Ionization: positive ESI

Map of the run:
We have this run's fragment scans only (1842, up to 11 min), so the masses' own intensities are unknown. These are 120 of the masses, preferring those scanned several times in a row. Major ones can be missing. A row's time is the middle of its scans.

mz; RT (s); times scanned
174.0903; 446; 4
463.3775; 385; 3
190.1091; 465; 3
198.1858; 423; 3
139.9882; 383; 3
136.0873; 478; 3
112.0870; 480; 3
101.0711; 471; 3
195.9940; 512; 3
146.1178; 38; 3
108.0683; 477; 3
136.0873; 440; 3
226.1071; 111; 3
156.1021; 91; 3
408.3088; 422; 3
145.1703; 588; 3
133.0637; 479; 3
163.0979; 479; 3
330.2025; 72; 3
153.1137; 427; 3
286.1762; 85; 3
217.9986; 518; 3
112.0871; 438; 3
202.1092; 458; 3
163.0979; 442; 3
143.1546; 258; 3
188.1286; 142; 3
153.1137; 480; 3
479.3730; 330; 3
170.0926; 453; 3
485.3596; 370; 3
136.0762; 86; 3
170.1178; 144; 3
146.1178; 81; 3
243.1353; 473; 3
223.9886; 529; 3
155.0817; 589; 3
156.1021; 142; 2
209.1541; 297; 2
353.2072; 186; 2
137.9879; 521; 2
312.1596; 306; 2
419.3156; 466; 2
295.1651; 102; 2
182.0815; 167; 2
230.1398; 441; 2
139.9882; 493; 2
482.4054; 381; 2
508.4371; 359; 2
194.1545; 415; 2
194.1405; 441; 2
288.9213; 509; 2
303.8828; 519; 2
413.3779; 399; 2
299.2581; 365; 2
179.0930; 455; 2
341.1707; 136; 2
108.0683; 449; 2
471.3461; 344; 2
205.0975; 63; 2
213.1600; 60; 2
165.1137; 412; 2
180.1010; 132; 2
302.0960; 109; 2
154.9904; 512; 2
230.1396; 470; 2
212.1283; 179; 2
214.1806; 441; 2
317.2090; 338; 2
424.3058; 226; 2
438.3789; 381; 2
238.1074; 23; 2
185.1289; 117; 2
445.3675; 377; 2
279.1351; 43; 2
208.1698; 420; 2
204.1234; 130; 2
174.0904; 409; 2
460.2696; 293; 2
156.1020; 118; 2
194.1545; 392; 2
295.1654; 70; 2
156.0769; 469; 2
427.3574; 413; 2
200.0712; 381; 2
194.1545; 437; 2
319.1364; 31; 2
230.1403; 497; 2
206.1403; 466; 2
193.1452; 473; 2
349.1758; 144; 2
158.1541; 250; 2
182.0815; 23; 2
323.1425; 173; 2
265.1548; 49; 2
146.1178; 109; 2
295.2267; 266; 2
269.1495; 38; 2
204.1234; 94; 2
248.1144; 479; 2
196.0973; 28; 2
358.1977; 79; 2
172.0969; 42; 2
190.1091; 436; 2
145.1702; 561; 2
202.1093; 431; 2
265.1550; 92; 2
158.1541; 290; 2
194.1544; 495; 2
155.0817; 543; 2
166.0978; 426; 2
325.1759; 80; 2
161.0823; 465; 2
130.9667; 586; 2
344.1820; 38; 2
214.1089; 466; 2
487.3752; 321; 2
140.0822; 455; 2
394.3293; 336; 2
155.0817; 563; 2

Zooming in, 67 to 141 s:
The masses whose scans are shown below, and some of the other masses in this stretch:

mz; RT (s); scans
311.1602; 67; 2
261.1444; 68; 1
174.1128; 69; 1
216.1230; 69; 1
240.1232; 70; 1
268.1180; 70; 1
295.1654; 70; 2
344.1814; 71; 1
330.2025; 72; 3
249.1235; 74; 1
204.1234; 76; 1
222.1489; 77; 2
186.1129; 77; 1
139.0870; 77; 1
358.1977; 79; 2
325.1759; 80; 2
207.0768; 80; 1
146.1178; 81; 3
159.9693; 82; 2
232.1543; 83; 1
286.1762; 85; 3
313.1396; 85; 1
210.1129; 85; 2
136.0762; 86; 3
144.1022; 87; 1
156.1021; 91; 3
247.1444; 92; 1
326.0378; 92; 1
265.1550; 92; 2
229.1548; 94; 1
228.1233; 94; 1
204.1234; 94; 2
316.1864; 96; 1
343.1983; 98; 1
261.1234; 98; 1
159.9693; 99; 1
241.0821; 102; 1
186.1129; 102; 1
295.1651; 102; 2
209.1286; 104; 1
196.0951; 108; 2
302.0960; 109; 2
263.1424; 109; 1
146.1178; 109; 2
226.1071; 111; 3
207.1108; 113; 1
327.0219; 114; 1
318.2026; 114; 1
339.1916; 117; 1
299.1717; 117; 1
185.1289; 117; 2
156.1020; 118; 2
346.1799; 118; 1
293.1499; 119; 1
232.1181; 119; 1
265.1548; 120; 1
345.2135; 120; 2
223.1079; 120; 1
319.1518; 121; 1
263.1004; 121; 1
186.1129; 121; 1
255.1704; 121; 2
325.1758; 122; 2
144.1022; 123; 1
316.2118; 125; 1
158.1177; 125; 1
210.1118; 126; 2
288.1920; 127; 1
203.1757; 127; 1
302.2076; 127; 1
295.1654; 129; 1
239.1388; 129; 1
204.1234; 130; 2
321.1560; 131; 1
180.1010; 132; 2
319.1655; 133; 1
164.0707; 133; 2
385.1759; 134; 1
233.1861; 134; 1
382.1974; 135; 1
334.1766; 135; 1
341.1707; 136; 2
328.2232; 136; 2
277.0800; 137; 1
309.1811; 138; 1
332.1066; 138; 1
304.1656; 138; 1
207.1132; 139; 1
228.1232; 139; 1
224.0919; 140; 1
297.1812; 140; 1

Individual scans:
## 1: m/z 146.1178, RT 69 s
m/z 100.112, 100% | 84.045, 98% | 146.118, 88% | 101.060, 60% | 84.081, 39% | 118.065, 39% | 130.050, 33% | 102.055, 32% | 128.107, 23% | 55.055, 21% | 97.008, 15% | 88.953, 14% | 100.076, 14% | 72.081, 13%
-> Ion formula C7H16NO2+; adduct and structure open.
Peak formulas, by exact mass:
  55.055: C4H7+
  72.081: C4H10N+
  84.045: C4H6NO+
  84.081: C5H10N+
  100.076: C5H10NO+
  100.112: C6H14N+
  101.060: C5H9O2+
  102.055: C4H8NO2+
  128.107: C7H14NO+
  146.118: precursor

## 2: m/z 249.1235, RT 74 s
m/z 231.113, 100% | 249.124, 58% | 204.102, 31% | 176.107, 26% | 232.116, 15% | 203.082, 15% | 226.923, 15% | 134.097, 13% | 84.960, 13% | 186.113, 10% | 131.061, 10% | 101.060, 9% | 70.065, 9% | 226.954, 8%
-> Tentative composition C13H17N2O3+.
Peak formulas, by exact mass:
  70.065: C4H8N+
  101.060: C5H9O2+
  131.061: C8H7N2+
  134.097: C9H12N+
  176.107: C11H14NO+
  203.082: C11H11N2O2+
  204.102: C12H14NO2+
  231.113: C13H15N2O2+
  249.124: precursor

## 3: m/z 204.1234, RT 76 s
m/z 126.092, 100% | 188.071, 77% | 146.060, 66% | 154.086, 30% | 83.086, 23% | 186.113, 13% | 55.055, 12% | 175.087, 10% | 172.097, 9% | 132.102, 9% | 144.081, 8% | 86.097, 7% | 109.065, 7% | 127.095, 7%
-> Ion formula C9H18NO4+; adduct and structure open.
Peak formulas, by exact mass:
  55.055: C4H7+
  83.086: C6H11+
  86.097: C5H12N+
  109.065: C7H9O+
  126.092: C7H12NO+
  132.102: C6H14NO2+
  154.086: C8H12NO2+
  172.097: C8H14NO3+
  186.113: C9H16NO3+

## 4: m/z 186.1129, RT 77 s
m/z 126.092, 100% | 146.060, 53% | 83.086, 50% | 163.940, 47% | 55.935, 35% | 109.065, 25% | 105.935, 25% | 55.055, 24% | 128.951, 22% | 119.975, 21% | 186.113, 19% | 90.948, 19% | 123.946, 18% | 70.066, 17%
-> Tentative composition C9H16NO3+. Another ion of the same compound would help confirm this. Much of the strong signal is not assigned to this ion.

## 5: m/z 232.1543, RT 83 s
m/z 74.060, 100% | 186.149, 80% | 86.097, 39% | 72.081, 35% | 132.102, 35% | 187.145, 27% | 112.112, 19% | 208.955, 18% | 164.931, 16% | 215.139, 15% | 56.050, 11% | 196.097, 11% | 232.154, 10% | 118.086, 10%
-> Ion formula C11H22NO4+; adduct and structure open.
Peak formulas, by exact mass:
  56.050: C3H6N+
  72.081: C4H10N+
  74.060: C3H8NO+
  86.097: C5H12N+
  112.112: C7H14N+
  118.086: C5H12NO2+
  132.102: C6H14NO2+
  186.149: C10H20NO2+
  232.154: precursor

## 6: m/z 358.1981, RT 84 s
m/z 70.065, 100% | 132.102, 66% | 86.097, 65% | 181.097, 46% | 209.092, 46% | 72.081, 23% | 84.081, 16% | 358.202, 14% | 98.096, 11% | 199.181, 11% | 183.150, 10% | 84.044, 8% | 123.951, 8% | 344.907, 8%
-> C16H28N3O6+; most likely C16H27N3O6 as [M+H]+. No structure assigned.
Peak formulas, by exact mass:
  70.065: C4H8N+
  72.081: C4H10N+
  84.044: C4H6NO+
  84.081: C5H10N+
  86.097: C5H12N+
  98.096: C6H12N+
  132.102: C6H14NO2+
  181.097: C9H13N2O2+
  183.150: C10H19N2O+
  199.181: C11H23N2O+
  209.092: C10H13N2O3+
Ranked candidates for C16H27N3O6 [M+H]+:
  Pro-Glu-Ile, CCC(C)C(NC(=O)C(CCC(=O)O)NC(=O)C1CCCN1)C(=O)O, p=0.12
  Glu-Ile-Pro, CCC(C)C(NC(=O)C(N)CCC(=O)O)C(=O)N1CCCC1C(=O)O, p=0.03
  something else, p=0.85

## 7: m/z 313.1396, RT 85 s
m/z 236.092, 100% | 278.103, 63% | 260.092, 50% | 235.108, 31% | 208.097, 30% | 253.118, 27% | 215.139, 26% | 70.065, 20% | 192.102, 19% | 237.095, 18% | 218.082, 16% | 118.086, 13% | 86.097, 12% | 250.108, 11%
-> C14H21N2O6+; most likely C14H17NO6 as [M+NH4]+. No structure assigned.
Peak formulas, by exact mass:
  70.065: C4H8N+
  86.097: C5H12N+
  118.086: C5H12NO2+
  192.102: C11H14NO2+
  208.097: C11H14NO3+
  215.139: C10H19N2O3+
  218.082: C12H12NO3+
  235.108: C12H15N2O3+
  236.092: C12H14NO4+
  250.108: C13H16NO4+
  253.118: C12H17N2O4+
  260.092: C14H14NO4+
  278.103: C14H16NO5+

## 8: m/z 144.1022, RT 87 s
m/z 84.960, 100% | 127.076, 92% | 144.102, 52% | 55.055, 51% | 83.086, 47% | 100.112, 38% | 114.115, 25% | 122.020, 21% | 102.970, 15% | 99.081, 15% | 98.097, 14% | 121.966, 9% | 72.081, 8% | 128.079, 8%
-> Tentative composition C7H14NO2+.
Peak formulas, by exact mass:
  55.055: C4H7+
  72.081: C4H10N+
  83.086: C6H11+
  98.097: C6H12N+
  99.081: C6H11O+
  100.112: C6H14N+
  127.076: C7H11O2+
  144.102: precursor

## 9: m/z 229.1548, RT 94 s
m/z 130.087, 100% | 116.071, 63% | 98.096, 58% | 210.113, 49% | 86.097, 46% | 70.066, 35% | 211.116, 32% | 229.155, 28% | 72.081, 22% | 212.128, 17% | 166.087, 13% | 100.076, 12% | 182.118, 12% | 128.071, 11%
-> Ion formula C11H21N2O3+; adduct and structure open.
Peak formulas, by exact mass:
  70.066: C4H8N+
  72.081: C4H10N+
  86.097: C5H12N+
  98.096: C6H12N+
  100.076: C5H10NO+
  116.071: C5H10NO2+
  128.071: C6H10NO2+
  130.087: C6H12NO2+
  166.087: C9H12NO2+
  182.118: C10H16NO2+
  212.128: C11H18NO3+
  229.155: precursor

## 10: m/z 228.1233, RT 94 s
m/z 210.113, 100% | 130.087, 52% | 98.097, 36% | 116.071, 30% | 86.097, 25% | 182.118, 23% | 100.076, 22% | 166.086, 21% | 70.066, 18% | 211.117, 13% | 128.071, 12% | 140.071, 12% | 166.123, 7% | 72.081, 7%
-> C11H18NO4+; most likely C11H17NO4 as [M+H]+. No structure assigned.
Peak formulas, by exact mass:
  70.066: C4H8N+
  72.081: C4H10N+
  86.097: C5H12N+
  98.097: C6H12N+
  100.076: C5H10NO+
  116.071: C5H10NO2+
  128.071: C6H10NO2+
  130.087: C6H12NO2+
  140.071: C7H10NO2+
  166.086: C9H12NO2+
  166.123: C10H16NO+
  182.118: C10H16NO2+
  210.113: C11H16NO3+

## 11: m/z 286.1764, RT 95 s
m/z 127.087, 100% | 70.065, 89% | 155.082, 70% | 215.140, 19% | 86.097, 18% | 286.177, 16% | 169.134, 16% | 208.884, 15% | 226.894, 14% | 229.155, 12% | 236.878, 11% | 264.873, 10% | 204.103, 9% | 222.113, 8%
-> C13H24N3O4+; most likely C13H23N3O4 as [M+H]+. No structure assigned. Class: Polypeptides.
Peak formulas, by exact mass:
  70.065: C4H8N+
  86.097: C5H12N+
  127.087: C6H11N2O+
  155.082: C7H11N2O2+
  169.134: C9H17N2O+
  204.103: C12H14NO2+
  215.140: C10H19N2O3+
  222.113: C12H16NO3+
  229.155: C11H21N2O3+
  286.177: precursor

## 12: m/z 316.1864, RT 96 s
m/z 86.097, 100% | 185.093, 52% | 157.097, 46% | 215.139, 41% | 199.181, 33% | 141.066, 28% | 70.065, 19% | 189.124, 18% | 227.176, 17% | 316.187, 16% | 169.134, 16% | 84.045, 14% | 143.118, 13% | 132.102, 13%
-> Fragments with one fitting formula: 169.134 C9H17N2O+, 157.097 C7H13N2O2+, 143.118 C7H15N2O+, 141.066 C6H9N2O2+, 132.102 C6H14NO2+, 86.097 C5H12N+, 84.045 C4H6NO+, 70.065 C4H8N+. Often a marker: 86.097 (leucine or isoleucine immonium), 70.065 (proline immonium); isomers are possible. Tentative formulas, best first: C14H26N3O5+ 0.26.

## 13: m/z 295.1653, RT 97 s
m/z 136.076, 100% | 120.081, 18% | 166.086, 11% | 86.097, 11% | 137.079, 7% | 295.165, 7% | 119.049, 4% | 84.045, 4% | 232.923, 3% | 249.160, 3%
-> H-Tyr-Leu-OH, C15H22N2O4, [M+H]+, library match (level 2). SMILES c1cc(O)ccc1CC(N)C(=O)NC(CC(C)C)C(=O)O Isomers are not excluded.
Peak formulas, by exact mass:
  84.045: C4H6NO+
  86.097: C5H12N+
  119.049: C8H7O+
  120.081: C8H10N+
  136.076: C8H10NO+
  166.086: C9H12NO2+
  249.160: C14H21N2O2+
  295.165: precursor

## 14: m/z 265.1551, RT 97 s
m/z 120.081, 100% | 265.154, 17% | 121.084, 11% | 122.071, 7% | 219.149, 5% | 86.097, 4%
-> C14H20N2O3, seen as [M+H]+. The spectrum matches Phenylalanylvaline, CC(C)C(NC(=O)C(N)Cc1ccccc1)C(=O)O (MSI level 2).
Peak formulas, by exact mass:
  86.097: C5H12N+
  120.081: C8H10N+ phenylalanine immonium
  219.149: C13H19N2O+
  265.154: precursor

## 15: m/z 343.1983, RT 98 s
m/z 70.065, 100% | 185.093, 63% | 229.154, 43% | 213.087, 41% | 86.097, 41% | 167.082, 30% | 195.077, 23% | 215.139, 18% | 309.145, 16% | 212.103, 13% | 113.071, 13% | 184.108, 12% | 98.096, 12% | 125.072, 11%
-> C15H27N4O5+; most likely C15H26N4O5 as [M+H]+. No structure assigned.
Peak formulas, by exact mass:
  70.065: C4H8N+
  86.097: C5H12N+
  98.096: C6H12N+
  113.071: C5H9N2O+
  125.072: C6H9N2O+
  167.082: C8H11N2O2+
  184.108: C8H14N3O2+
  185.093: C8H13N2O3+
  195.077: C9H11N2O3+
  212.103: C9H14N3O3+
  213.087: C9H13N2O4+
  215.139: C10H19N2O3+
  229.154: C11H21N2O3+

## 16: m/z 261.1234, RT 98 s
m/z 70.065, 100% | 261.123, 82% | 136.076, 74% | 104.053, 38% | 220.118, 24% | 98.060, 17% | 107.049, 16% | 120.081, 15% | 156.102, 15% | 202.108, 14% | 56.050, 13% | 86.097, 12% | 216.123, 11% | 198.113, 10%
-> cyclo(tyrosyl-prolyl), O=C1NC(Cc2ccc(O)cc2)C(=O)N2CCCC12 or a close isomer (C14H16N2O3, [M+H]+).
Peak formulas, by exact mass:
  56.050: C3H6N+
  70.065: C4H8N+
  86.097: C5H12N+
  98.060: C5H8NO+
  107.049: C7H7O+
  120.081: C8H10N+
  136.076: C8H10NO+
  156.102: C8H14NO2+
  261.123: precursor
Ranked candidates for C14H16N2O3 [M+H]+:
  cyclo(tyrosyl-prolyl), O=C1NC(Cc2ccc(O)cc2)C(=O)N2CCCC12, p=0.33
  something else, p=0.67

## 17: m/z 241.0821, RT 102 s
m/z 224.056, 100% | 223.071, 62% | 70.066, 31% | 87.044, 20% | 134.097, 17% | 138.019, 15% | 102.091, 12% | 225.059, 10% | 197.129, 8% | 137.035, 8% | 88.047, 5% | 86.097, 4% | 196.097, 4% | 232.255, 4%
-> C10H13N2O5+; most likely C10H12N2O5 as [M+H]+. No structure assigned.
Peak formulas, by exact mass:
  70.066: C4H8N+
  87.044: C4H7O2+
  134.097: C9H12N+
  137.035: C6H5N2O2+
  138.019: C6H4NO3+
  223.071: C10H11N2O4+
  224.056: C10H10NO5+

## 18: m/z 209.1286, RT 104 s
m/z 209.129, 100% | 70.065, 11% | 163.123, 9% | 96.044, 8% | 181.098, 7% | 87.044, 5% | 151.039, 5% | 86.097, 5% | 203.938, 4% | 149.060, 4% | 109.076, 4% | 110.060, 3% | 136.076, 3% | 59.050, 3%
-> Ion formula C11H17N2O2+; adduct and structure open.
Peak formulas, by exact mass:
  59.050: C3H7O+
  70.065: C4H8N+
  86.097: C5H12N+
  87.044: C4H7O2+
  96.044: C5H6NO+
  109.076: C6H9N2+
  110.060: C6H8NO+
  136.076: C8H10NO+
  149.060: C9H9O2+
  163.123: C10H15N2+
  181.098: C9H13N2O2+
  209.129: precursor

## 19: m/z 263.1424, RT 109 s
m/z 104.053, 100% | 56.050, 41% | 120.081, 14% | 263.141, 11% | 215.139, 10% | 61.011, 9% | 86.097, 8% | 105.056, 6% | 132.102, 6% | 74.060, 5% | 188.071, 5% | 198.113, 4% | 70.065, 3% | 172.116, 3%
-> C11H23N2O3S+; most likely C11H22N2O3S as [M+H]+. No structure assigned.
Peak formulas, by exact mass:
  56.050: C3H6N+
  61.011: C2H5S+
  74.060: C3H8NO+
  86.097: C5H12N+
  104.053: C4H10NS+
  120.081: C8H10N+
  132.102: C6H14NO2+
  215.139: C10H19N2O3+
  263.141: precursor

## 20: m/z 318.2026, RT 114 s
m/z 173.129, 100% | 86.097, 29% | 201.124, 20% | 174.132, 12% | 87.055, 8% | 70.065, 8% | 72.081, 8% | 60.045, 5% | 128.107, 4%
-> C14H28N3O5+; most likely C14H27N3O5 as [M+H]+. No structure assigned. Class: Carboxylic acids and derivatives.
Peak formulas, by exact mass:
  60.045: C2H6NO+
  70.065: C4H8N+
  72.081: C4H10N+
  86.097: C5H12N+
  87.055: C3H7N2O+
  128.107: C7H14NO+
  173.129: C8H17N2O2+
  201.124: C9H17N2O3+
Ranked candidates for C14H27N3O5 [M+H]+:
  Ser-Ile-Val, CCC(C)C(NC(=O)C(N)CO)C(=O)NC(C(=O)O)C(C)C, p=0.35
  Ser-Leu-Val, CC(C)CC(NC(=O)C(N)CO)C(=O)NC(C(=O)O)C(C)C, p=0.11
  something else, p=0.54

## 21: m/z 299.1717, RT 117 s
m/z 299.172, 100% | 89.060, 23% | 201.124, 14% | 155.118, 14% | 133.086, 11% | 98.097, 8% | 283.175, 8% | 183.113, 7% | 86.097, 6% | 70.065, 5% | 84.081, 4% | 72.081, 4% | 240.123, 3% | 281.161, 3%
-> Ion C13H23N4O4+; neutral C13H22N4O4, RDBE 5; structure open.
Peak formulas, by exact mass:
  70.065: C4H8N+
  72.081: C4H10N+
  84.081: C5H10N+
  86.097: C5H12N+
  89.060: C4H9O2+
  98.097: C6H12N+
  133.086: C6H13O3+
  155.118: C8H15N2O+
  183.113: C9H15N2O2+
  201.124: C9H17N2O3+
  240.123: C12H18NO4+
  281.161: C13H21N4O3+
  299.172: precursor

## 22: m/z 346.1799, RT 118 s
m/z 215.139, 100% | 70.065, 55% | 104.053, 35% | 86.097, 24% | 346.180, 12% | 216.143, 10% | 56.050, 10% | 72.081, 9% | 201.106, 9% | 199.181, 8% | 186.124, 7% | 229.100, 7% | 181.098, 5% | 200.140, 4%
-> C15H28N3O4S+; most likely C15H27N3O4S as [M+H]+. No structure assigned.
Peak formulas, by exact mass:
  56.050: C3H6N+
  70.065: C4H8N+
  72.081: C4H10N+
  86.097: C5H12N+
  104.053: C4H10NS+
  181.098: C9H13N2O2+
  186.124: C8H16N3O2+
  199.181: C11H23N2O+
  201.106: C9H17N2OS+
  215.139: C10H19N2O3+
  229.100: C10H17N2O2S+
  346.180: precursor
Ranked candidates for C15H27N3O4S [M+H]+:
  Met-Pro-Val, CSCCC(N)C(=O)N1CCCC1C(=O)NC(C(=O)O)C(C)C, p=0.32
  something else, p=0.68

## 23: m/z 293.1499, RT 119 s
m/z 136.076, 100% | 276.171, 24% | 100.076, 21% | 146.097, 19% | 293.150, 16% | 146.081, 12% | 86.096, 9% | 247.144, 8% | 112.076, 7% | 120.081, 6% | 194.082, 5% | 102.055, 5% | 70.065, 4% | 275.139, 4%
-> C15H21N2O4+; most likely C15H20N2O4 as [M+H]+. No structure assigned.
Peak formulas, by exact mass:
  70.065: C4H8N+
  86.096: C5H12N+
  100.076: C5H10NO+
  102.055: C4H8NO2+
  112.076: C6H10NO+
  120.081: C8H10N+
  136.076: C8H10NO+
  146.081: C6H12NO3+
  146.097: C10H12N+
  194.082: C10H12NO3+
  247.144: C14H19N2O2+
  275.139: C15H19N2O3+
  293.150: precursor

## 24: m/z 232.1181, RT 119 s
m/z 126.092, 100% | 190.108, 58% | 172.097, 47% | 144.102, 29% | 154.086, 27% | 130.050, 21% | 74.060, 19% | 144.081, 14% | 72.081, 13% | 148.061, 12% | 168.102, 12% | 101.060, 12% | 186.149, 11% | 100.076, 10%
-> C10H18NO5+; most likely C10H17NO5 as [M+H]+. No structure assigned. Class: Carboxylic acids and derivatives.
Peak formulas, by exact mass:
  72.081: C4H10N+
  74.060: C3H8NO+
  100.076: C5H10NO+
  101.060: C5H9O2+
  126.092: C7H12NO+
  130.050: C5H8NO3+
  144.102: C7H14NO2+
  148.061: C5H10NO4+
  154.086: C8H12NO2+
  168.102: C9H14NO2+
  172.097: C8H14NO3+
  190.108: C8H16NO4+

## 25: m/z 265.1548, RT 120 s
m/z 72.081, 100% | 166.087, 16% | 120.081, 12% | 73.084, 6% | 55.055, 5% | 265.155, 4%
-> Neutral formula C14H20N2O3 ([M+H]+); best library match Valylphenylalanine, SMILES CC(C)C(N)C(=O)NC(Cc1ccccc1)C(=O)O.
Peak formulas, by exact mass:
  55.055: C4H7+
  72.081: C4H10N+ valine immonium
  120.081: C8H10N+ phenylalanine immonium
  166.087: C9H12NO2+
  265.155: precursor

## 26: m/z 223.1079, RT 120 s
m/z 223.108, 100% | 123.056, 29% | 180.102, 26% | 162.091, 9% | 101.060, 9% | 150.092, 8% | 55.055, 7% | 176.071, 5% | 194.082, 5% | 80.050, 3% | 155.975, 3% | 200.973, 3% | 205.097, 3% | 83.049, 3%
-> Ion formula C11H15N2O3+; adduct and structure open.
Peak formulas, by exact mass:
  55.055: C4H7+
  80.050: C5H6N+
  83.049: C5H7O+
  101.060: C5H9O2+
  123.056: C6H7N2O+
  150.092: C9H12NO+
  162.091: C10H12NO+
  176.071: C10H10NO2+
  180.102: C10H14NO2+
  194.082: C10H12NO3+
  205.097: C11H13N2O2+
  223.108: precursor

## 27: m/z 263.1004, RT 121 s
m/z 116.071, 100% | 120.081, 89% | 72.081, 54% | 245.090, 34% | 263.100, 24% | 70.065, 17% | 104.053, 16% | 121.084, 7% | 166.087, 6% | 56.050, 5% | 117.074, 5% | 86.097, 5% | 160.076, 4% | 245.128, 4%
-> Ion formula C11H16N2NaO4+; adduct and structure open. Another ion of the same compound would help confirm this.
Peak formulas, by exact mass:
  56.050: C3H6N+
  70.065: C4H8N+
  72.081: C4H10N+
  86.097: C5H12N+
  116.071: C5H10NO2+
  120.081: C8H10N+
  166.087: C9H12NO2+
  245.090: C11H14N2NaO3+
  263.100: precursor

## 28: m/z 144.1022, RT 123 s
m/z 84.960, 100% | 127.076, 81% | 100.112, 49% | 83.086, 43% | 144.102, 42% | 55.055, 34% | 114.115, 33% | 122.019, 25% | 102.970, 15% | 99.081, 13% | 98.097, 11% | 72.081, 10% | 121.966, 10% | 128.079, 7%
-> Tentative composition C7H14NO2+.
Peak formulas, by exact mass:
  55.055: C4H7+
  72.081: C4H10N+
  83.086: C6H11+
  98.097: C6H12N+
  99.081: C6H11O+
  100.112: C6H14N+
  127.076: C7H11O2+
  144.102: precursor

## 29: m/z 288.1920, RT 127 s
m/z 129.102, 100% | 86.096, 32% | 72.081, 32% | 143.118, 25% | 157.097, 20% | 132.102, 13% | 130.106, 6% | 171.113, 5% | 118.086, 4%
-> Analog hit: ValylIsoleucine | CCC(C)C(NC(=O)C(N)C(C)C)C(=O)O | [M+H]+ | delta +57.0215 | +C2H3NO. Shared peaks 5, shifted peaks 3. So [M+H]+ of C13H25N3O4. The scaffold is a hypothesis.
Peak formulas, by exact mass:
  72.081: C4H10N+
  86.096: C5H12N+
  129.102: C6H13N2O+
  132.102: C6H14NO2+
  143.118: C7H15N2O+

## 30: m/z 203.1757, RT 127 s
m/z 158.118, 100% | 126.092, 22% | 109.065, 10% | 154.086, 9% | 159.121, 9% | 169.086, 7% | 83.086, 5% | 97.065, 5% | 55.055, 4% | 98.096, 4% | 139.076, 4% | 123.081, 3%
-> Tentative composition C10H23N2O2+.
Peak formulas, by exact mass:
  83.086: C6H11+
  97.065: C6H9O+
  109.065: C7H9O+
  126.092: C7H12NO+
  158.118: C8H16NO2+

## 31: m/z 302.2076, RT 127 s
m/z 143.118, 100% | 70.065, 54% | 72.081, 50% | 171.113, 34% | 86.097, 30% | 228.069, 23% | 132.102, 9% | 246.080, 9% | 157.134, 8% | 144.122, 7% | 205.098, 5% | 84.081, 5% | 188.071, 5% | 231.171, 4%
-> C14H28N3O4+; most likely C14H27N3O4 as [M+H]+. No structure assigned.
Peak formulas, by exact mass:
  70.065: C4H8N+
  72.081: C4H10N+
  84.081: C5H10N+
  86.097: C5H12N+
  132.102: C6H14NO2+
  143.118: C7H15N2O+
  157.134: C8H17N2O+
  171.113: C8H15N2O2+
  231.171: C11H23N2O3+
Ranked candidates for C14H27N3O4 [M+H]+:
  Ala-Val-Ile, CCC(C)C(NC(=O)C(NC(=O)C(C)N)C(C)C)C(=O)O, p=0.17
  Ala-Val-Leu, CC(C)CC(NC(=O)C(NC(=O)C(C)N)C(C)C)C(=O)O, p=0.12
  something else, p=0.71

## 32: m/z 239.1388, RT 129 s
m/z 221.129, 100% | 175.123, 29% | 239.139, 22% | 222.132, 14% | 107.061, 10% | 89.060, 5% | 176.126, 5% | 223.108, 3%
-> C12H19N2O3+; most likely C12H18N2O3 as [M+H]+. No structure assigned.
Peak formulas, by exact mass:
  107.061: C6H7N2+
  175.123: C11H15N2+
  221.129: C12H17N2O2+
  239.139: precursor

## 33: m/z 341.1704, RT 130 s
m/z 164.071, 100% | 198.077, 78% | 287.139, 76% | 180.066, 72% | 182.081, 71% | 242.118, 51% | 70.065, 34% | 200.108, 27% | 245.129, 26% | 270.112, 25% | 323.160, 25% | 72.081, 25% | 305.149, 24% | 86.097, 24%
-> Ion formula C16H25N2O6+; adduct and structure open.
Peak formulas, by exact mass:
  70.065: C4H8N+
  72.081: C4H10N+
  86.097: C5H12N+
  164.071: C9H10NO2+
  180.066: C9H10NO3+
  182.081: C9H12NO3+
  198.077: C9H12NO4+
  200.108: C13H14NO+
  242.118: C15H16NO2+
  245.129: C14H17N2O2+
  270.112: C16H16NO3+
  287.139: C16H19N2O3+
  305.149: C16H21N2O4+
  323.160: C16H23N2O5+

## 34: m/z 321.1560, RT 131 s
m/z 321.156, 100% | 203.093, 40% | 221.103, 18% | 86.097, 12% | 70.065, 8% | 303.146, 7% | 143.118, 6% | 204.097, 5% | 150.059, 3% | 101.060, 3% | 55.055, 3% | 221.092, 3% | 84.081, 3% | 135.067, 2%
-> Tentative composition C15H21N4O4+. Another ion of the same compound would help confirm this.
Peak formulas, by exact mass:
  55.055: C4H7+
  70.065: C4H8N+
  84.081: C5H10N+
  86.097: C5H12N+
  101.060: C5H9O2+
  135.067: C6H7N4+
  143.118: C7H15N2O+
  203.093: C10H11N4O+
  221.092: C11H13N2O3+
  221.103: C10H13N4O2+
  303.146: C15H19N4O3+
  321.156: precursor

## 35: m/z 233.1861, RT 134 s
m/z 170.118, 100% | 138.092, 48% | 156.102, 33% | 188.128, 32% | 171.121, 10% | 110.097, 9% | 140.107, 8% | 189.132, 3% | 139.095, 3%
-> C11H25N2O3+; most likely C11H21NO3 as [M+NH4]+. No structure assigned.
Peak formulas, by exact mass:
  110.097: C7H12N+
  138.092: C8H12NO+
  140.107: C8H14NO+
  156.102: C8H14NO2+
  170.118: C9H16NO2+
  188.128: C9H18NO3+

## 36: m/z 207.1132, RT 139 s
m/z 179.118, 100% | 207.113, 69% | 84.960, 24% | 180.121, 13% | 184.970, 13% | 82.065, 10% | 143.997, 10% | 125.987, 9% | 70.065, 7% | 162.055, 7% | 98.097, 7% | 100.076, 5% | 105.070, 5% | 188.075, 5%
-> Tentative composition C11H15N2O2+.
Peak formulas, by exact mass:
  70.065: C4H8N+
  82.065: C5H8N+
  98.097: C6H12N+
  100.076: C5H10NO+
  105.070: C8H9+
  162.055: C9H8NO2+
  179.118: C10H15N2O+
  207.113: precursor

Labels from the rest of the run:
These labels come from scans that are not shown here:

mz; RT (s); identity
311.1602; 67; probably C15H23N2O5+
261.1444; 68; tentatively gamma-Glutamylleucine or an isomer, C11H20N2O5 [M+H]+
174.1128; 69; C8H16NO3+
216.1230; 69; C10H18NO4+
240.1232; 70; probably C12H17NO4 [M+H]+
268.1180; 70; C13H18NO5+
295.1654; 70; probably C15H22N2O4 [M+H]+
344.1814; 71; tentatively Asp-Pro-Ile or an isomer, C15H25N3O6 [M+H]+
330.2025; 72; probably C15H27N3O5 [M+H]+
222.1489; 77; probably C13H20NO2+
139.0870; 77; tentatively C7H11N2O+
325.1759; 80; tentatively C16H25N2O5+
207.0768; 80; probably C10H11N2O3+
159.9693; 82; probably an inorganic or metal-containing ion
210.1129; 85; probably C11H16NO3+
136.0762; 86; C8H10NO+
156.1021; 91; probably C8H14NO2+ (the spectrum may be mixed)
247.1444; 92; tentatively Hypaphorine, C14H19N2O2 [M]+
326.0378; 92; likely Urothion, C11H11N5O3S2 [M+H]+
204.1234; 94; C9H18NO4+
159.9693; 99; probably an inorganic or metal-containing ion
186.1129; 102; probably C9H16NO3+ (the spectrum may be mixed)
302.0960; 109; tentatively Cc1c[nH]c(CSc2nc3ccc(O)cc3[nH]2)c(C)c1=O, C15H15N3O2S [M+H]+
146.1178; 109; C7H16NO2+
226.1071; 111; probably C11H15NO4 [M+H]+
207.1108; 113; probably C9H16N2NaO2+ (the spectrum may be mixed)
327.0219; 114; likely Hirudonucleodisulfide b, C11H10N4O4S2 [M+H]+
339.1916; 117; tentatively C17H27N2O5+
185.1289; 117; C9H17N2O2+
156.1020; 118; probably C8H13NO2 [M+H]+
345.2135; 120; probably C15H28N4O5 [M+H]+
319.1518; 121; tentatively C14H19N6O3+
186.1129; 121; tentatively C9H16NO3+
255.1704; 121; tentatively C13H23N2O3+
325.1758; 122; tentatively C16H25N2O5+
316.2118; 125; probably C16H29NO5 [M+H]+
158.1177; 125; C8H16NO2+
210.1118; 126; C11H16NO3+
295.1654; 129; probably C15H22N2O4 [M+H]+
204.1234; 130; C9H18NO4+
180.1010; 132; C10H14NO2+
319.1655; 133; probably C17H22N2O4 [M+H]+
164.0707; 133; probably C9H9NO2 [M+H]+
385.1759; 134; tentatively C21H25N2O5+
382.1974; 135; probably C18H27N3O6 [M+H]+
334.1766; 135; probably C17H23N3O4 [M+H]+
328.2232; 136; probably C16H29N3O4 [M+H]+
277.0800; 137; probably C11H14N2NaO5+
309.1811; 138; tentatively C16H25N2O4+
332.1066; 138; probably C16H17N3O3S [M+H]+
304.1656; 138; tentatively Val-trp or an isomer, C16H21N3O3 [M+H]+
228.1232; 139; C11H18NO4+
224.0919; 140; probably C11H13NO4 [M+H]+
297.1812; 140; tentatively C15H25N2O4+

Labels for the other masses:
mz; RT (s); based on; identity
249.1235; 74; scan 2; tentatively C13H17N2O3+
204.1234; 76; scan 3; C9H18NO4+
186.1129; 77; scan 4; tentatively C9H16NO3+ (the spectrum may be mixed)
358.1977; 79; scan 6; probably C16H27N3O6 [M+H]+
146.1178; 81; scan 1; C7H16NO2+
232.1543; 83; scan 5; C11H22NO4+
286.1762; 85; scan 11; probably C13H23N3O4 [M+H]+
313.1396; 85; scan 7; probably C14H17NO6 [M+NH4]+
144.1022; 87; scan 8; tentatively C7H14NO2+
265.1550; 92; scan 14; putatively Phenylalanylvaline, C14H20N2O3 [M+H]+
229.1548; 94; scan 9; C11H21N2O3+
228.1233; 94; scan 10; probably C11H17NO4 [M+H]+
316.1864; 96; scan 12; not assigned
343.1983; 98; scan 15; probably C15H26N4O5 [M+H]+
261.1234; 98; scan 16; cyclo(tyrosyl-prolyl) or an isomer, C14H16N2O3 [M+H]+
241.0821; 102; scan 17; probably C10H12N2O5 [M+H]+
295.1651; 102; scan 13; putatively H-Tyr-Leu-OH or an isomer, C15H22N2O4 [M+H]+
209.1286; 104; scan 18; C11H17N2O2+
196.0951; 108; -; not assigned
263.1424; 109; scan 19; probably C11H22N2O3S [M+H]+
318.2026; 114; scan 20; probably C14H27N3O5 [M+H]+
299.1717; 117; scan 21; C13H23N4O4+
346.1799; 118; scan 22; probably C15H27N3O4S [M+H]+
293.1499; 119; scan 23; probably C15H20N2O4 [M+H]+
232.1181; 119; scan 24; probably C10H17NO5 [M+H]+
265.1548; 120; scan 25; putatively Valylphenylalanine, C14H20N2O3 [M+H]+
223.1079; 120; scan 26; C11H15N2O3+
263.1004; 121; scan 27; probably C11H16N2NaO4+
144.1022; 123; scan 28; tentatively C7H14NO2+
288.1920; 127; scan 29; probably C13H25N3O4 [M+H]+
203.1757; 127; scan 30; tentatively C10H23N2O2+
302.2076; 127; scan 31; probably C14H27N3O4 [M+H]+
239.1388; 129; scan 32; probably C12H18N2O3 [M+H]+
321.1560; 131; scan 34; tentatively C15H21N4O4+
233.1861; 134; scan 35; probably C11H21NO3 [M+NH4]+
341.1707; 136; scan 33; C16H25N2O6+
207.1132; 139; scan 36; tentatively C11H15N2O2+